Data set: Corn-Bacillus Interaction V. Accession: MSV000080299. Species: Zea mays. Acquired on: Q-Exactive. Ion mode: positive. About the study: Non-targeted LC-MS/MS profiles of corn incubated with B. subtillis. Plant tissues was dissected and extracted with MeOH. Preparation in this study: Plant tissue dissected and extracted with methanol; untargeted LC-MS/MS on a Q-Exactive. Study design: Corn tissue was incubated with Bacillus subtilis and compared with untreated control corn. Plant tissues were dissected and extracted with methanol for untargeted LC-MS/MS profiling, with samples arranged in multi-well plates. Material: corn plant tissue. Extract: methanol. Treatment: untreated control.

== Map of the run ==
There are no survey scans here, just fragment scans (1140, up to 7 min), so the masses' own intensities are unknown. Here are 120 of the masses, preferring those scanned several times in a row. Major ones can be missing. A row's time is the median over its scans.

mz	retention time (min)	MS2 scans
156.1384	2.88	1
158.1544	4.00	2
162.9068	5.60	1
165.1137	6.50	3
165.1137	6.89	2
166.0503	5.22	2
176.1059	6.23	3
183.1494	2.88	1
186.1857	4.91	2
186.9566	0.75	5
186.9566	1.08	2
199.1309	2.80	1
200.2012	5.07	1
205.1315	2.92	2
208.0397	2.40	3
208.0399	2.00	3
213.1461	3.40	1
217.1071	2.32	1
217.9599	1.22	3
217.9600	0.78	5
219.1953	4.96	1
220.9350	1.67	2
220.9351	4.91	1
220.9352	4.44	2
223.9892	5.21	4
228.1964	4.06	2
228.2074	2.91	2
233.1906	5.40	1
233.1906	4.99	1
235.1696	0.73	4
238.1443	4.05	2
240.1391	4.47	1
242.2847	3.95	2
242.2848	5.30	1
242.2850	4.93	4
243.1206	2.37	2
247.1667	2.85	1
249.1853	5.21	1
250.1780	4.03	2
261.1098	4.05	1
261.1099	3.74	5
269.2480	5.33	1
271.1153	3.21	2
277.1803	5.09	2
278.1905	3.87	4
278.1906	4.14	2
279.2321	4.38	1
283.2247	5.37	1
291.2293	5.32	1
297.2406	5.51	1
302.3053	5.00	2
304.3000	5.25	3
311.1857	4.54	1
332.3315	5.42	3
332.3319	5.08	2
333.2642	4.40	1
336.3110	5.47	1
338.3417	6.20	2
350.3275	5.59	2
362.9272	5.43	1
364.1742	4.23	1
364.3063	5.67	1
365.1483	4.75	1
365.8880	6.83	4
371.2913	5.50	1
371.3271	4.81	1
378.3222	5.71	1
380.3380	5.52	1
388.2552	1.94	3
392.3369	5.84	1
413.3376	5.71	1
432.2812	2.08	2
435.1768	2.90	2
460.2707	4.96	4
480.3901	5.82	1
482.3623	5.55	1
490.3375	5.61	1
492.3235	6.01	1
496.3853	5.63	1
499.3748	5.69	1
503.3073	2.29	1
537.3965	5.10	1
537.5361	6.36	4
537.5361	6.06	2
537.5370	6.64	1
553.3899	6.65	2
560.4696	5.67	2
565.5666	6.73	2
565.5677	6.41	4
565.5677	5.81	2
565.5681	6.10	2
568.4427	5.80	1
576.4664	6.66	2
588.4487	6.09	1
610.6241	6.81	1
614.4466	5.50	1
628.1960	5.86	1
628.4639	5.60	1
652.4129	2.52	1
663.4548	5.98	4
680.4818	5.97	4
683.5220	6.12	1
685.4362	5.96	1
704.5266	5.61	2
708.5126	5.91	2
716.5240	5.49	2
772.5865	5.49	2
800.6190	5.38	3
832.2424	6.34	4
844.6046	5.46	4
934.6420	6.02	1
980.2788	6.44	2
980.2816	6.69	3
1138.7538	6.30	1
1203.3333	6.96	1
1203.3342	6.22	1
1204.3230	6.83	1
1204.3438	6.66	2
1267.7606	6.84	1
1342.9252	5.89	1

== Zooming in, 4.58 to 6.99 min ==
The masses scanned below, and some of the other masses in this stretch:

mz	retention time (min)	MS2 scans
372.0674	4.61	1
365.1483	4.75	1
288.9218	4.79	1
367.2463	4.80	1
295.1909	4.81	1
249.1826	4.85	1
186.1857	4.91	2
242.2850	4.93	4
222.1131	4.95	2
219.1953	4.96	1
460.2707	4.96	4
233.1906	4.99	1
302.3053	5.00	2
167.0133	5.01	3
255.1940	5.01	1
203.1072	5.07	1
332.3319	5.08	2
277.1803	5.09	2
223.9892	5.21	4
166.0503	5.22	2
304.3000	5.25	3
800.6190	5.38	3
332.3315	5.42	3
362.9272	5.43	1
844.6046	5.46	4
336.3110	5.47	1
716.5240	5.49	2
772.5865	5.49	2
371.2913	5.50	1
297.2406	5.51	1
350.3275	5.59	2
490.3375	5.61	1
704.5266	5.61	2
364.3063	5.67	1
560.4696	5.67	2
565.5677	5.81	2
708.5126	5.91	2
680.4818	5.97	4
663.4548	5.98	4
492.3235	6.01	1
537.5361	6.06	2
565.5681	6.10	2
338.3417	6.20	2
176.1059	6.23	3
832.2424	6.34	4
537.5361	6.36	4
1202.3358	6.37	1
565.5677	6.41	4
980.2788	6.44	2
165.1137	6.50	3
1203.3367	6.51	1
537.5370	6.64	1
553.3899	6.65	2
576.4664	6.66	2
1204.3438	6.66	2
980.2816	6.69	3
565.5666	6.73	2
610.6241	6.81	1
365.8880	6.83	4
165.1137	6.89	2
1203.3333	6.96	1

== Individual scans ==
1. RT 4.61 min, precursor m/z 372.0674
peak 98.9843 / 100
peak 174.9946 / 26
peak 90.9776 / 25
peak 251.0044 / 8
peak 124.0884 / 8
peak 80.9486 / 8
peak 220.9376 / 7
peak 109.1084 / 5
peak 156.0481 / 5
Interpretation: Likely inorganic or metal-containing ion. Estimated probability 0.80.

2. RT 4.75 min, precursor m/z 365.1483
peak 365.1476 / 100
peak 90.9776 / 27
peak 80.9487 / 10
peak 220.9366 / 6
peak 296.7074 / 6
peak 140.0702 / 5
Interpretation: The ion is C19H22N2NaO4+. Another ion of the same compound would help confirm this.

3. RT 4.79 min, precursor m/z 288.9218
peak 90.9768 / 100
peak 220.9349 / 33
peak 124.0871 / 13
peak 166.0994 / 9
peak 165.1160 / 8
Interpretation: Likely inorganic or metal-containing ion. Estimated probability 0.80.

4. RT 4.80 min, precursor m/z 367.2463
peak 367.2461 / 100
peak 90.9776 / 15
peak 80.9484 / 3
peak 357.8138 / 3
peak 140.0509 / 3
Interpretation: Ion formula probably C21H35O5+. This scan alone may not settle the call.

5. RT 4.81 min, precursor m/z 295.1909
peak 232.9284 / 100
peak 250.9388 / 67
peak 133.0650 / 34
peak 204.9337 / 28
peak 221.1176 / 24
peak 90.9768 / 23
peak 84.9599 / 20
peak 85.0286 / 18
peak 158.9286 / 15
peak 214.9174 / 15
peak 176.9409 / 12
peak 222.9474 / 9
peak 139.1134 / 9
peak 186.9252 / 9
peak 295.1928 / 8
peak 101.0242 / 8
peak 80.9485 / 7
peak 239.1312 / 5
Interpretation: Ion formula probably C17H27O4+. This spectrum alone may not be enough to confirm it. Much of the strong signal is not assigned to this ion.

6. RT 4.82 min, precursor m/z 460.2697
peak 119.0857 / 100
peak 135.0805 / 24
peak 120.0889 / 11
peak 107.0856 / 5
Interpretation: Ion formula probably C26H38NO6+. This scan alone may not settle the call. Estimated probability 0.79.
Peaks:
- 135.0805 C9H11O+
- 119.0857 C9H11+
- 107.0856 C8H11+

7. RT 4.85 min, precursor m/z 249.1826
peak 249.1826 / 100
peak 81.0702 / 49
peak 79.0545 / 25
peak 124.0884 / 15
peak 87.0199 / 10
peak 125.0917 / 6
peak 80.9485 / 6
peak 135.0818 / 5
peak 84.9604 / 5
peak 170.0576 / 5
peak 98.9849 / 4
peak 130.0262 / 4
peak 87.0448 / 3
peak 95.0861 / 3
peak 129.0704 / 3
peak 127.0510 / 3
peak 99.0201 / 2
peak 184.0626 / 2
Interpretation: Likely formula C14H26O2 ([M+Na]+, ion C14H26NaO2+). Another ion of the same compound would help confirm this. Estimated probability 0.89.
Peaks:
- 249.1826 precursor
- 95.0861 C7H11+ (C7H15NaO2 lost)
- 87.0448 C4H7O2+ (C10H19Na lost)
- 81.0702 C6H9+ (C8H17NaO2 lost)
- 79.0545 C6H7+

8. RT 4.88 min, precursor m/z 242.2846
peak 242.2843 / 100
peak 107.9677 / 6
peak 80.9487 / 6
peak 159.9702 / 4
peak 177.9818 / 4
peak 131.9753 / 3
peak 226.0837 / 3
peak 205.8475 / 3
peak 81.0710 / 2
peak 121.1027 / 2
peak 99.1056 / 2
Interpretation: Ion formula probably C16H36N+.

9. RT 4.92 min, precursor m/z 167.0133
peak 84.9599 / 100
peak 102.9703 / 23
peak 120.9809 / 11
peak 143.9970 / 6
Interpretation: Likely inorganic or metal-containing ion. Estimated probability 0.80.

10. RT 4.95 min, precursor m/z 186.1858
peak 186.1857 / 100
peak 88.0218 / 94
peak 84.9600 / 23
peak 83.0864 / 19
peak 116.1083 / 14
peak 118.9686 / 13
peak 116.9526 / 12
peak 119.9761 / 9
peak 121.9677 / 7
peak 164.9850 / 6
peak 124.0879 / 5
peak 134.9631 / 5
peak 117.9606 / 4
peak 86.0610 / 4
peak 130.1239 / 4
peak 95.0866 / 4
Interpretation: The ion is C11H24NO+. This scan alone may not settle the call. Much of the strong signal is not assigned to this ion.

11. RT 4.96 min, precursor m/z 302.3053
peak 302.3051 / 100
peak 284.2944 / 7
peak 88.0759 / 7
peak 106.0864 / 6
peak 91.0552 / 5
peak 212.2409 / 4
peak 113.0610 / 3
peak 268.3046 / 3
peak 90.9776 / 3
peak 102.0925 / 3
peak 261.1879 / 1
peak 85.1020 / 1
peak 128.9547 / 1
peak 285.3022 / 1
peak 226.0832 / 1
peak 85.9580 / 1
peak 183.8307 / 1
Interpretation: The ion is C18H40NO2+.

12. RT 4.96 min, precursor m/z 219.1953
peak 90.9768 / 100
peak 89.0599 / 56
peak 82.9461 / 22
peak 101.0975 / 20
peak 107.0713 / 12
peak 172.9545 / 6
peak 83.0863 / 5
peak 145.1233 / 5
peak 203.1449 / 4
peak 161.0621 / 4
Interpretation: Likely formula C12H26O3 ([M+H]+, ion C12H27O3+).

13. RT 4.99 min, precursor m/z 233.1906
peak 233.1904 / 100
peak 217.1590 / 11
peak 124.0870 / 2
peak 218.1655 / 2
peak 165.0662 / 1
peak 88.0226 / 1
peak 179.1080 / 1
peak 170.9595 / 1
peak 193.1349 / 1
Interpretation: Ion formula probably C16H25O+. Estimated probability 0.52.
Structure candidates for C16H24O [M+H]+, most likely first:
- 1-(3,5-ditert-butylphenyl)ethanone, CC(=O)c1cc(C(C)(C)C)cc(C(C)(C)C)c1, p=17%
- not listed, p=83%
Peaks:
- 233.1904 precursor
- 218.1655 C15H22O+•
- 217.1590 C15H21O+ (CH4 lost)

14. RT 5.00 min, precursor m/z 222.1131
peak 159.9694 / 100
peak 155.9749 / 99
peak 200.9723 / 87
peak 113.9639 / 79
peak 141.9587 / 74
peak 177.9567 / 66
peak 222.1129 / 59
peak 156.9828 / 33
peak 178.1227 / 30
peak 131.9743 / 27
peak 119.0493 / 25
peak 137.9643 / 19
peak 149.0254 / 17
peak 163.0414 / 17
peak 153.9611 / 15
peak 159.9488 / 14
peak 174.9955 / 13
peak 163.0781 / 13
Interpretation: Ion formula probably C12H16NO3+. This spectrum alone may not be enough to confirm it. Much of the strong signal is not assigned to this ion.

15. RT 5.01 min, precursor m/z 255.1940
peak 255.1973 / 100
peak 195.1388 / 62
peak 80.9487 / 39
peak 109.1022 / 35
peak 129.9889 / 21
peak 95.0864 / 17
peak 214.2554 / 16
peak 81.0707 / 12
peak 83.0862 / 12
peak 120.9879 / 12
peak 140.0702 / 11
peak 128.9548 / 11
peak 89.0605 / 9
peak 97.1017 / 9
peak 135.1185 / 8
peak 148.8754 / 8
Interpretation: Ion formula probably C15H27O3+. May be an in-source fragment. Estimated probability 0.76.
Peaks:
- 255.1973 precursor
- 195.1388 C12H19O2+ (C3H8O lost)
- 109.1022 C8H13+ (C7H14O3 lost)
- 97.1017 C7H13+ (C8H14O3 lost)
- 95.0864 C7H11+ (C8H16O3 lost)
- 83.0862 C6H11+ (C9H16O3 lost)
- 81.0707 C6H9+ (C9H18O3 lost)

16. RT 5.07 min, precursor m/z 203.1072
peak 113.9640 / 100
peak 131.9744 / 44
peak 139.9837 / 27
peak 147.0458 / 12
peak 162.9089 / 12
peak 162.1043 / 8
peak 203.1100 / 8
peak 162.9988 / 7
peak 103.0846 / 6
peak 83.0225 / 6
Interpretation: The ion is C13H15O2+. Another ion of the same compound would help confirm this. Much of the strong signal is not assigned to this ion.

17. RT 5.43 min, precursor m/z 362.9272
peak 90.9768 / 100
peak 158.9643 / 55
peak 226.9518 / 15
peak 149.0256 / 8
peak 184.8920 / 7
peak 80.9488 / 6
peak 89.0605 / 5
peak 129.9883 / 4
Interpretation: Likely salt cluster ion. Estimated probability 0.94.

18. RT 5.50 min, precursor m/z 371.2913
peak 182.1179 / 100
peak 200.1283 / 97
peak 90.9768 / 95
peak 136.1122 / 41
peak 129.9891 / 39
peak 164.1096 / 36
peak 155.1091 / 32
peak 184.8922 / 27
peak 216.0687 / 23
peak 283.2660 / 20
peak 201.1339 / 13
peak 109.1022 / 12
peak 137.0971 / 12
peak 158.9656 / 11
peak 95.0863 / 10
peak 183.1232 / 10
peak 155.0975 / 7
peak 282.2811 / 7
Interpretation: The ion is C20H39N2O4+. Much of the strong signal is not assigned to this ion.

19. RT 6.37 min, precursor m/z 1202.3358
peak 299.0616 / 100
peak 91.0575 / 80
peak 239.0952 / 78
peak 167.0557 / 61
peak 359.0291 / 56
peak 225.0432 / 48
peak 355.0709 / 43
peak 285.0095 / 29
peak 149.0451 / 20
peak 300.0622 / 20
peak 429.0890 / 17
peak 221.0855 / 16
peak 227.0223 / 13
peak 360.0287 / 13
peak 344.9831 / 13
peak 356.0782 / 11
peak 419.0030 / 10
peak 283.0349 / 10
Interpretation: Likely siloxane background ion. Estimated probability 0.95.

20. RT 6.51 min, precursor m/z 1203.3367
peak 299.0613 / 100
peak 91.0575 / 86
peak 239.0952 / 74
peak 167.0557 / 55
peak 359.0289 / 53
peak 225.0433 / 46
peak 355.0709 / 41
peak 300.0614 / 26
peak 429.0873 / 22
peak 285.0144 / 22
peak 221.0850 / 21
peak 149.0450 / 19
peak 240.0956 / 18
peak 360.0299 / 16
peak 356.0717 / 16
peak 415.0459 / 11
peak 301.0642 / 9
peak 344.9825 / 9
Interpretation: Likely siloxane background ion. Estimated probability 0.95.

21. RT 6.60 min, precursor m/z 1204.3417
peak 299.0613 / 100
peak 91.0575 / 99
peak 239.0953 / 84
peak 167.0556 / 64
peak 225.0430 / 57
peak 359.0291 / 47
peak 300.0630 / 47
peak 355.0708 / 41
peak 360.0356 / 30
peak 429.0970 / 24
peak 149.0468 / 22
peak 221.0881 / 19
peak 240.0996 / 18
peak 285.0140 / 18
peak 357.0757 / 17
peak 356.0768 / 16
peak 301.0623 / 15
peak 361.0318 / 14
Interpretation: Likely siloxane background ion. Estimated probability 0.95.

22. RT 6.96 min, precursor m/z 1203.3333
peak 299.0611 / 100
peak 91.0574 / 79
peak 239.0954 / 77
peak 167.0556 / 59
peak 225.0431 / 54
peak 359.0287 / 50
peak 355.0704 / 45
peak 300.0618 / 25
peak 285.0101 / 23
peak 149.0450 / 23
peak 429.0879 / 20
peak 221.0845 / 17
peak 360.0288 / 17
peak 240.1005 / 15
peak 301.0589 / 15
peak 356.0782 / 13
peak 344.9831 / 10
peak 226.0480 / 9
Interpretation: Likely siloxane background ion. Estimated probability 0.95.

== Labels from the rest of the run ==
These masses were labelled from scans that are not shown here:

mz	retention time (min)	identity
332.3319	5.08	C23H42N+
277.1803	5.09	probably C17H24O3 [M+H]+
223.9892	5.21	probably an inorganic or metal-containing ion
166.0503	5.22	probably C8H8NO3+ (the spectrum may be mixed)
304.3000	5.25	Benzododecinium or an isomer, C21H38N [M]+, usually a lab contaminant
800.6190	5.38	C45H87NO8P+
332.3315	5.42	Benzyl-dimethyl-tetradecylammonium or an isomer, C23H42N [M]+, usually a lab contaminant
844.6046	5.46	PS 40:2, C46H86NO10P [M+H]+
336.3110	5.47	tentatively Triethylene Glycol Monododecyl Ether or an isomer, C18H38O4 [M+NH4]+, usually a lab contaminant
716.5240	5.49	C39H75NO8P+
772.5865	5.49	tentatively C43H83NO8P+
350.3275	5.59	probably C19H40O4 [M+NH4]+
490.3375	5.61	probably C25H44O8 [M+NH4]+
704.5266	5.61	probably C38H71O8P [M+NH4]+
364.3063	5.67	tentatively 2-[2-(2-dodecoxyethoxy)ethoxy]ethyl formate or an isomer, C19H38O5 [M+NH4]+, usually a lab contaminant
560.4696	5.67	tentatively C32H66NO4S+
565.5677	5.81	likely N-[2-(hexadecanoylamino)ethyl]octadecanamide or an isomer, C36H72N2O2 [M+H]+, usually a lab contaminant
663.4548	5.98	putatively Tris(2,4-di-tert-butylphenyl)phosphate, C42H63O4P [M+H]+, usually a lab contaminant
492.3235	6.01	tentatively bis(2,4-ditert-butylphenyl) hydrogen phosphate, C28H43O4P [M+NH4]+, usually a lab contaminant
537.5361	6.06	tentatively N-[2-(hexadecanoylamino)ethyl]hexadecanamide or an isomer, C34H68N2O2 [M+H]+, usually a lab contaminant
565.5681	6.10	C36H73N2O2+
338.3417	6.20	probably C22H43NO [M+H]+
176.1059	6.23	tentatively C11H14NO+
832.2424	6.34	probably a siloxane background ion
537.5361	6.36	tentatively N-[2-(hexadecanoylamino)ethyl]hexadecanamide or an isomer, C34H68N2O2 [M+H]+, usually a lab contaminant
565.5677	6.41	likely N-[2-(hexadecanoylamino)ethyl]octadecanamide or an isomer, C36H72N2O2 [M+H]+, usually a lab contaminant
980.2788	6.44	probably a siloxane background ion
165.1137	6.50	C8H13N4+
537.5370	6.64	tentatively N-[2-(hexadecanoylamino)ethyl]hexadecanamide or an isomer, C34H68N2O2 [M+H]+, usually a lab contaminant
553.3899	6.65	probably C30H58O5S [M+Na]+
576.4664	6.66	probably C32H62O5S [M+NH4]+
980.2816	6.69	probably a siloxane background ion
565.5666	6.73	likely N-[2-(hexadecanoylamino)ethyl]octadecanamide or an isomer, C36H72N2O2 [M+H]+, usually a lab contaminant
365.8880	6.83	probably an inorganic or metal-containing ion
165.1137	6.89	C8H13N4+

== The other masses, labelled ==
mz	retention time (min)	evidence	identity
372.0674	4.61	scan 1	probably an inorganic or metal-containing ion
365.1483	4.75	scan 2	probably C19H22N2NaO4+
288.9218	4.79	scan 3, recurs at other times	probably an inorganic or metal-containing ion (perhaps background, or a peak's tail)
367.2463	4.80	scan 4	tentatively C21H35O5+
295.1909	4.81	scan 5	tentatively C17H27O4+ (the spectrum may be mixed)
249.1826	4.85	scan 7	probably C14H26O2 [M+Na]+
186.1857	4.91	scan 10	probably C11H24NO+ (the spectrum may be mixed)
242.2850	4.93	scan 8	tentatively C16H36N+
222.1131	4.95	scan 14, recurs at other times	tentatively C12H16NO3+ (the spectrum may be mixed) (perhaps background, or a peak's tail)
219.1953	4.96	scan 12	probably C12H26O3 [M+H]+
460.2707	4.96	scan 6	tentatively C26H38NO6+
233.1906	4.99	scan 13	tentatively C16H25O+
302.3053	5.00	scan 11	probably C18H40NO2+
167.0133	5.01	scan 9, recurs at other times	probably an inorganic or metal-containing ion (perhaps background, or a peak's tail)
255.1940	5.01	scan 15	tentatively C15H27O3+
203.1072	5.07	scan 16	probably C13H15O2+ (the spectrum may be mixed)
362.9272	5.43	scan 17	probably a salt cluster ion
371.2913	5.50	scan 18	probably C20H39N2O4+ (the spectrum may be mixed)
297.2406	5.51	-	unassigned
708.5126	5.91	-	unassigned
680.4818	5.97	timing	probably [M+NH4]+ of the molecule that gives 663.4548 (putatively Tris(2,4-di-tert-butylphenyl)phosphate), usually a lab contaminant
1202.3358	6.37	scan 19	probably a siloxane background ion
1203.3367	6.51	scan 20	probably a siloxane background ion
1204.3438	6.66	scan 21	probably a siloxane background ion
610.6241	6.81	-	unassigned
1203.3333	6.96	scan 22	probably a siloxane background ion

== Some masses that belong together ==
- At 5.98 min, 2 masses probably come from one molecule, putatively Tris(2,4-di-tert-butylphenyl)phosphate (C42H63O4P), usually a lab contaminant: 663.4548 [M+H]+ and 680.4818 [M+NH4]+.